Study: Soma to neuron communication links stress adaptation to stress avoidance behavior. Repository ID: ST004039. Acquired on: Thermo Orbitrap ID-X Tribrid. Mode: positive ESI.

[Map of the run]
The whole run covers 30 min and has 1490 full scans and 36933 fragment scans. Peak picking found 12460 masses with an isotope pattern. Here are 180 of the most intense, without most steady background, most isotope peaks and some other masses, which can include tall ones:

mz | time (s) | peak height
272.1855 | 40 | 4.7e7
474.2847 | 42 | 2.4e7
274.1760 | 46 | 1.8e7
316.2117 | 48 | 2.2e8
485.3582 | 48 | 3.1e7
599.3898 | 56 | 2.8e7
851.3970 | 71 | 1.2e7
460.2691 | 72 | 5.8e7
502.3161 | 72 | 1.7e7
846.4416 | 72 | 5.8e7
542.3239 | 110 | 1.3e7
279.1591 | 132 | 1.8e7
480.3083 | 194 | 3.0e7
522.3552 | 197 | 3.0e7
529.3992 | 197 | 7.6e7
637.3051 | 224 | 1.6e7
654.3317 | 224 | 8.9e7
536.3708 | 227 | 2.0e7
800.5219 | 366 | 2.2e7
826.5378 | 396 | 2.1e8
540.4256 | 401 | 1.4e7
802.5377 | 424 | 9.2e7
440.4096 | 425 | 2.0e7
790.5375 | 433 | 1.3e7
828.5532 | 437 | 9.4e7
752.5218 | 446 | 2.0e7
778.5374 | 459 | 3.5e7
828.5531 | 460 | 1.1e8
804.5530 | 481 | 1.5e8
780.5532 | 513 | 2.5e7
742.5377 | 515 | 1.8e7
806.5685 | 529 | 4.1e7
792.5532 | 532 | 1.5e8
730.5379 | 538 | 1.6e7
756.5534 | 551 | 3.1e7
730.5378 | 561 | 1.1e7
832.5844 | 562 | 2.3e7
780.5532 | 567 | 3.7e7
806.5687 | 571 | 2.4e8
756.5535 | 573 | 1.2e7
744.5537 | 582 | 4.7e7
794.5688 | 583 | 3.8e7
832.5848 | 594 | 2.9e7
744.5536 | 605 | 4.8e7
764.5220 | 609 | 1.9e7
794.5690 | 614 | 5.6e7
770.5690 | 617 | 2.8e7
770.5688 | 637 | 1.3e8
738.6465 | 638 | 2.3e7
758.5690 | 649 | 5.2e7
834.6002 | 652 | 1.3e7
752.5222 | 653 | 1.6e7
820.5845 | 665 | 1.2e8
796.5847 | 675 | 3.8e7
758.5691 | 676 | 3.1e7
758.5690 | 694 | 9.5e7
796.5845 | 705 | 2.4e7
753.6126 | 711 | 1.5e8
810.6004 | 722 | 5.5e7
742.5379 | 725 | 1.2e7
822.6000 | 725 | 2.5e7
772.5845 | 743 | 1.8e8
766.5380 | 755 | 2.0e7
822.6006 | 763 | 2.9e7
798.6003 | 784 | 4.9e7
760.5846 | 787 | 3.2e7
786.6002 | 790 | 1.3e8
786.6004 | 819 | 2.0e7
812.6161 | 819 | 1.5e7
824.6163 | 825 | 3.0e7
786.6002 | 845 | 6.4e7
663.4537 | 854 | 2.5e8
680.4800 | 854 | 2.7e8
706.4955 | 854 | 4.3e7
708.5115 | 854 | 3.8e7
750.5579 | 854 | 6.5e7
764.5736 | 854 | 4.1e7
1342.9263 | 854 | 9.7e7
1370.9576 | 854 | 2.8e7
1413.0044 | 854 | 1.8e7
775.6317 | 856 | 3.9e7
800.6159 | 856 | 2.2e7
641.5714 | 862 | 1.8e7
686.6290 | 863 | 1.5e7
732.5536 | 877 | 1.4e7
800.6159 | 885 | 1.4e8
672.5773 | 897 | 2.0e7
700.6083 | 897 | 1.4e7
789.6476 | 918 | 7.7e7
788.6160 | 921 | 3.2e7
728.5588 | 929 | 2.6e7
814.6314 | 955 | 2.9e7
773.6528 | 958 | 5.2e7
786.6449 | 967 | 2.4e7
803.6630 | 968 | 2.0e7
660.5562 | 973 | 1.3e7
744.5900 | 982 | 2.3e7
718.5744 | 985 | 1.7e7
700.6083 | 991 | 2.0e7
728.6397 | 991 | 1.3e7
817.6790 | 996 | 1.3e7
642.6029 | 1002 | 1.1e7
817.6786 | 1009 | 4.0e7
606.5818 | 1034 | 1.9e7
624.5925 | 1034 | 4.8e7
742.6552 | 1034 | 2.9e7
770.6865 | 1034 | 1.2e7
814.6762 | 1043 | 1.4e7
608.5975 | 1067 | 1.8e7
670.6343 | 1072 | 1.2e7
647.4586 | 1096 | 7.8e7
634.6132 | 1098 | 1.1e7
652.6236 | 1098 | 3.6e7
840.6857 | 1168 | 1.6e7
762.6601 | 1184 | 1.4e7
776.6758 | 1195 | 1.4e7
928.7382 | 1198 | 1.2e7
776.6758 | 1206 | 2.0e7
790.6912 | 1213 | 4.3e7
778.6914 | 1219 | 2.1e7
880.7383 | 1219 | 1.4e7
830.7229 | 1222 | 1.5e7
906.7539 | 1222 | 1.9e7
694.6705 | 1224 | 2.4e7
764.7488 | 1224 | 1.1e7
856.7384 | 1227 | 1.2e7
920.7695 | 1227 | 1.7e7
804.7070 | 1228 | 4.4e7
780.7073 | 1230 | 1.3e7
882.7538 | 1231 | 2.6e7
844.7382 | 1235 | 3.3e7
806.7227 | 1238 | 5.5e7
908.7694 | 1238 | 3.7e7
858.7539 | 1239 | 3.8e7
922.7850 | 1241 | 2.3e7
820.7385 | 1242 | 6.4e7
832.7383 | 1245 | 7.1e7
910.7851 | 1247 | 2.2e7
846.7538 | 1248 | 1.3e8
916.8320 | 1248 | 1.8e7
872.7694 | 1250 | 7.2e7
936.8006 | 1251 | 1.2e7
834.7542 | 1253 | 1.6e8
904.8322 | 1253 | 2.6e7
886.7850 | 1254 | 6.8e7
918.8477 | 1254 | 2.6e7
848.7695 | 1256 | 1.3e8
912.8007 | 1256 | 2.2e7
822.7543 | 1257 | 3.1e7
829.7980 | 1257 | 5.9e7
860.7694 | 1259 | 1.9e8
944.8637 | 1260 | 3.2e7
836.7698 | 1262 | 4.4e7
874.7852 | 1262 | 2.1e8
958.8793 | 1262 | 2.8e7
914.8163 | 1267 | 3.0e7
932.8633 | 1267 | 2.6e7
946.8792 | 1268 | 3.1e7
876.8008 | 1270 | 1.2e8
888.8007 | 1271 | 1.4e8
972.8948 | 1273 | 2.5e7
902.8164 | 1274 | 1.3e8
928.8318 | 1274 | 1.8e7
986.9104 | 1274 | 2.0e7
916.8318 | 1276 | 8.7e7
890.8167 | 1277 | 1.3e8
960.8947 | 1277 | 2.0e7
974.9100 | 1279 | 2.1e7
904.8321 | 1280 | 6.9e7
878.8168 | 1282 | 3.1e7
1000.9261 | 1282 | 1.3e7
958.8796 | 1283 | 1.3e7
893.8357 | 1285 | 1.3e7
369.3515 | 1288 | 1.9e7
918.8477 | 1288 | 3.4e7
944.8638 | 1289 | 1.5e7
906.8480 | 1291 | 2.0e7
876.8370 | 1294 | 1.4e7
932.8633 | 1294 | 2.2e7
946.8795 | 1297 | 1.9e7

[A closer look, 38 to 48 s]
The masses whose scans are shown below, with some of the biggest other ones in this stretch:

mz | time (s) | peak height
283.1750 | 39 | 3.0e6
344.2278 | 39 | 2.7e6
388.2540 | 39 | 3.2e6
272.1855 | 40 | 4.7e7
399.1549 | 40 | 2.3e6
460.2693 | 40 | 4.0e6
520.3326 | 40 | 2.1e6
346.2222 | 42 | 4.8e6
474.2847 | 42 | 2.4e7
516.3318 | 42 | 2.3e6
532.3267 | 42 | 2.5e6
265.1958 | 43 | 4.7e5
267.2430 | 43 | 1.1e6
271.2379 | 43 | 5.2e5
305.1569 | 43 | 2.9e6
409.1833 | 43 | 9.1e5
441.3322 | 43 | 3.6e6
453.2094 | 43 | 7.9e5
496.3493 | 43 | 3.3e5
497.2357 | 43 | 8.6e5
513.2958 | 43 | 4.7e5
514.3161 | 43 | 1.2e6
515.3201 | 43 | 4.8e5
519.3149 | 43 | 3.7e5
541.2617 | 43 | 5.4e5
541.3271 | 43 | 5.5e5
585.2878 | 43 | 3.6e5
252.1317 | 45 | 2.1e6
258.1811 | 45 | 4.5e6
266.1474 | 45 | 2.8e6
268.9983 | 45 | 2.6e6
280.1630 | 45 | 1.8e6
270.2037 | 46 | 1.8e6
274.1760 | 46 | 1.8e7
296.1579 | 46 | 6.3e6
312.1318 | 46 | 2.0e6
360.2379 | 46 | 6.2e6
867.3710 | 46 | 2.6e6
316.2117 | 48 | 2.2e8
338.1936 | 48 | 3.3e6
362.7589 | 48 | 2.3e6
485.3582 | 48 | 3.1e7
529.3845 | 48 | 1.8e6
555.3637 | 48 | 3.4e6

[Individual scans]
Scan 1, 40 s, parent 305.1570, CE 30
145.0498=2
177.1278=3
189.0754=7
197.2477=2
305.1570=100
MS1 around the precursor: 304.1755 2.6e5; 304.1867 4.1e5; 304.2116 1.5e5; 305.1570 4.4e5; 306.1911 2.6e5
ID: Ion formula C12H26NaO7+; adduct and structure open. Another ion of the same compound would help confirm this.

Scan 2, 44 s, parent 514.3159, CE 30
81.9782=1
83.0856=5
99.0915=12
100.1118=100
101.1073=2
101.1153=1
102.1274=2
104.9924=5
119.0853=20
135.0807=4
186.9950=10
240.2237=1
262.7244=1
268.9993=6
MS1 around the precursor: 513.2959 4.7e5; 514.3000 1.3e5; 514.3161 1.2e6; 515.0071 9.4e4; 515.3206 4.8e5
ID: Best ion formula, uncertain: C30H44NO6+. A better scan would help confirm this. (p = 0.79).
Peak assignments: m/z 83.0856 C6H11+ | m/z 100.1118 C6H14N+ | m/z 119.0853 C9H11+

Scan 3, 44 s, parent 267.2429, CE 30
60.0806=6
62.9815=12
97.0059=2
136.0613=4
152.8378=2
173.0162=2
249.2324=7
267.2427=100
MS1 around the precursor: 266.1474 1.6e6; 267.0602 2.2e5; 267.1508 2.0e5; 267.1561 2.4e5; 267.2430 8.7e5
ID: Precursor loses H2O to 249.2324. Small ions: 60.0806 C3H10N+. The spectrum may be mixed.

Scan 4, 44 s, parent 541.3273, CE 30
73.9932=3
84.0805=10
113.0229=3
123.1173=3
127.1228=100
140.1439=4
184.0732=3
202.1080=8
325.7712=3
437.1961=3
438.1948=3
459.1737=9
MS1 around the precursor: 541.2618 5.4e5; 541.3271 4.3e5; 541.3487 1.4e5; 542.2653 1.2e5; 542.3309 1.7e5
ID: Small ions: 127.1228 C7H15N2+, 84.0805 C5H10N+. Ranked ion formulas (unconfirmed): C31H45N2O6+ 0.32. The spectrum may be mixed.

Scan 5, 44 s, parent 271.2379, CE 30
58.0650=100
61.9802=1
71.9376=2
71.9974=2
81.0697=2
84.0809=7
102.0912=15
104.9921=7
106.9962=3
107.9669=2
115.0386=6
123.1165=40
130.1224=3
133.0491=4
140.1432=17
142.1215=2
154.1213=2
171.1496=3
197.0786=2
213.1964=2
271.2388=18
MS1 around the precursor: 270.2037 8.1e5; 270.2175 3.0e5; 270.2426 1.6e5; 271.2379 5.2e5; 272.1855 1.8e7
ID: C15H31N2O2+; most likely C15H30N2O2 as [M+H]+. No structure assigned. (p = 0.89).
Peak assignments: m/z 58.0650 C3H8N+ | m/z 84.0809 C5H10N+ | m/z 102.0912 C5H12NO+ | m/z 123.1165 C9H15+ | m/z 140.1432 C9H18N+ | m/z 271.2388 C15H31N2O2+ (precursor)

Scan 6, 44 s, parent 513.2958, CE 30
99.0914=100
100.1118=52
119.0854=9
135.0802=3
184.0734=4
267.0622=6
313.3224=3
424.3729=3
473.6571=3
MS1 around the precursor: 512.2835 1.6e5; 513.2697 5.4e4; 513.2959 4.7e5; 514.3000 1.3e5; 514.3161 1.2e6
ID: Small ions: 119.0854 C9H11+, 100.1118 C6H14N+, 99.0914 C5H11N2+.

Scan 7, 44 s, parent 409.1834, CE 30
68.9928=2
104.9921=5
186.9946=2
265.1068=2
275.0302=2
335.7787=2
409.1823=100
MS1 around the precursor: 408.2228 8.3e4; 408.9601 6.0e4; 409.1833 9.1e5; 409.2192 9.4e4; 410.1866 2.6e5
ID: Ion formula C16H34KO9+; adduct and structure open. Another ion of the same compound would help confirm this.

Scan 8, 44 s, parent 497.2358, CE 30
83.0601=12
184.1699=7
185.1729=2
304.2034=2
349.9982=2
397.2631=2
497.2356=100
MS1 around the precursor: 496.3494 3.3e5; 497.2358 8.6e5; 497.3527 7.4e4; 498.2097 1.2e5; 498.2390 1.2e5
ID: Best ion formula, uncertain: C20H42KO11+. Another ion of the same compound would help confirm this.

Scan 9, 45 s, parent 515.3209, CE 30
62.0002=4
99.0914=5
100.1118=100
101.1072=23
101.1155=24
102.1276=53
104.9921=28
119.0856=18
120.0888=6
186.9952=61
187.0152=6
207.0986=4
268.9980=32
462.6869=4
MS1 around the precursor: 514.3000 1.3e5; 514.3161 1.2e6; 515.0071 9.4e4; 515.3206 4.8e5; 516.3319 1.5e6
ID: Best ion formula, uncertain: C30H44NO6+. The selected precursor is its M+1 isotope peak. (p = 0.64)

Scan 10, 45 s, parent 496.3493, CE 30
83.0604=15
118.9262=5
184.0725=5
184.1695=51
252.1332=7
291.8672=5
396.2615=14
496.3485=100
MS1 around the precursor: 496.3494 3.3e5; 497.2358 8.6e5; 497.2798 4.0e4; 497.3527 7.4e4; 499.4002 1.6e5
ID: Ranked ion formulas (unconfirmed): C25H46N5O5+ 0.56. Top candidate: [M+H]+ of C25H45N5O5. If C25H46N5O5+: fragment formulas: 252.1332 C12H18N3O3+, 184.1695 C11H22NO+, 83.0604 C4H7N2+.

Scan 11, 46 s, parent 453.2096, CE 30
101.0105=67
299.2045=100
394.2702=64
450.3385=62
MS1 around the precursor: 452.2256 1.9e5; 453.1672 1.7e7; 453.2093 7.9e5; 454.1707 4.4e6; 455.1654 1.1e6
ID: Ion formula C18H38KO10+; adduct and structure open. Another ion of the same compound would help confirm this. The spectrum may be mixed.

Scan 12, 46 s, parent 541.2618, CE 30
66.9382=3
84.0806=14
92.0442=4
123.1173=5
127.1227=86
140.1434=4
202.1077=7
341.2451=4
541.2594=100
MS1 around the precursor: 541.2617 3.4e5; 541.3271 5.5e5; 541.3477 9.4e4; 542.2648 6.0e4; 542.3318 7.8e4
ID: Small ions: 127.1227 C7H15N2+, 84.0806 C5H10N+. Ranked ion formulas (unconfirmed): C23H37N6O9+ 0.18. The spectrum may be mixed.

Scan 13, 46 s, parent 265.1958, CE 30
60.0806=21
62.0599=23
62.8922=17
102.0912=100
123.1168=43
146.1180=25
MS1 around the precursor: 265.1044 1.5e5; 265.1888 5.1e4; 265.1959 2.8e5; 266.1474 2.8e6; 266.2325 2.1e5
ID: Small ions: 102.0912 C5H12NO+, 62.0599 C2H8NO+, 60.0806 C3H10N+. The spectrum may be mixed.

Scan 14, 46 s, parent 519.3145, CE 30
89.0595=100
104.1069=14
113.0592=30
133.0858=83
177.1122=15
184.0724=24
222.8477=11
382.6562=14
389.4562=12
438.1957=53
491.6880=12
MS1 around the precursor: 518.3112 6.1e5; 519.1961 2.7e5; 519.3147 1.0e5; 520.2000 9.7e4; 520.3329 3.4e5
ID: Small ions: 133.0858 C6H13O3+, 113.0592 C6H9O2+, 104.1069 C5H14NO+, 89.0595 C4H9O2+. The spectrum may be mixed.

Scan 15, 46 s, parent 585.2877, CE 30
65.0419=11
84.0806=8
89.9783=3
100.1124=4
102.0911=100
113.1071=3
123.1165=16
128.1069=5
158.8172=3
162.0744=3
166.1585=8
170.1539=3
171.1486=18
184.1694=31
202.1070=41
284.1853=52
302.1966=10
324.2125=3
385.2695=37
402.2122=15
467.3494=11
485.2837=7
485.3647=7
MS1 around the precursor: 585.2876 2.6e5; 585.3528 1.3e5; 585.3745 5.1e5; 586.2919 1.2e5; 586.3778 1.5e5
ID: Best ion formula, uncertain: C24H50KO13+. Another ion of the same compound would help confirm this. The spectrum may be mixed.

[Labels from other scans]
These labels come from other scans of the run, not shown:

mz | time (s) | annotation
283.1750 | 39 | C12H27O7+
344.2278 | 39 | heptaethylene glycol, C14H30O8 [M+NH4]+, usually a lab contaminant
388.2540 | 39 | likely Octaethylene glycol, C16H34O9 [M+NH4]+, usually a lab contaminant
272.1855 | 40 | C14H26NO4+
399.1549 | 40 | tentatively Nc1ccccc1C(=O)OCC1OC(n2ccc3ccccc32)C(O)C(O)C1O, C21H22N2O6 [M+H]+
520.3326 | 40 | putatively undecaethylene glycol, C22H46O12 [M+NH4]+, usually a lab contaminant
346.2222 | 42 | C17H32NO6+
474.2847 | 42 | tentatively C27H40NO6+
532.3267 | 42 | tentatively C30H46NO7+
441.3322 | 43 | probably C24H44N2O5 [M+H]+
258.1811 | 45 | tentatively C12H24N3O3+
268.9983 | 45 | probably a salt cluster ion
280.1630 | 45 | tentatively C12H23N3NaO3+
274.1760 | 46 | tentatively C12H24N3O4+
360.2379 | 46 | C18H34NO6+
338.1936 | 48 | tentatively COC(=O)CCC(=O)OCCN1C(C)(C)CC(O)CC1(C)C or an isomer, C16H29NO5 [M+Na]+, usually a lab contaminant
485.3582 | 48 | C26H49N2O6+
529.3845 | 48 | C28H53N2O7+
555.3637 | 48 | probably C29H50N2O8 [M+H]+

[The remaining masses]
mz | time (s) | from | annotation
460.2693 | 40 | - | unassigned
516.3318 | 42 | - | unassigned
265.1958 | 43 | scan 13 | unassigned
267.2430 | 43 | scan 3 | unassigned
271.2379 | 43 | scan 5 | probably C15H30N2O2 [M+H]+
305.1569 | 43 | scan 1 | probably C12H26NaO7+, in a PEG-type series, so probably a contaminant
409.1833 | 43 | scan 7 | probably C16H34KO9+, in a PEG-type series, so probably a contaminant
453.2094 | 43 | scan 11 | probably C18H38KO10+ (the spectrum may be mixed), in a PEG-type series, so probably a contaminant
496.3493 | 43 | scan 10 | unassigned
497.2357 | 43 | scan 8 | tentatively C20H42KO11+, in a PEG-type series, so probably a contaminant
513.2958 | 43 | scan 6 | unassigned
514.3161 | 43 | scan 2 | tentatively C30H44NO6+
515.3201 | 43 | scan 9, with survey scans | probably an isotope peak of 514.3161
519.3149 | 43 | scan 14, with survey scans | probably an isotope peak of 518.3112
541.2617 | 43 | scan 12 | unassigned
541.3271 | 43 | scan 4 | unassigned
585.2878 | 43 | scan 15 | tentatively C24H50KO13+ (the spectrum may be mixed)
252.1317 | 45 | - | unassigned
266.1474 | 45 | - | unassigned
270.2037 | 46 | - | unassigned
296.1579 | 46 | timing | probably [M+Na]+ of the molecule that gives 274.1760 (tentatively C12H23N3O4)
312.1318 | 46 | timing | probably [M+K]+ of the molecule that gives 274.1760 (tentatively C12H23N3O4)
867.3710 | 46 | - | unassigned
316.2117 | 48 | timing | probably [M+H]+ of the molecule that gives 338.1936 (tentatively COC(=O)CCC(=O)OCCN1C(C)(C)CC(O)CC1(C)C or an isomer), usually a lab contaminant
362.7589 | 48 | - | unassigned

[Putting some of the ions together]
- At 46 s, 3 masses probably come from one molecule, C12H23N3O4: 274.1760 [M+H]+, 296.1579 [M+Na]+ and 312.1318 [M+K]+.
- At 48 s, 2 masses probably come from one molecule, tentatively COC(=O)CCC(=O)OCCN1C(C)(C)CC(O)CC1(C)C or an isomer (C16H29NO5), usually a lab contaminant: 338.1936 [M+Na]+ and 316.2117 [M+H]+.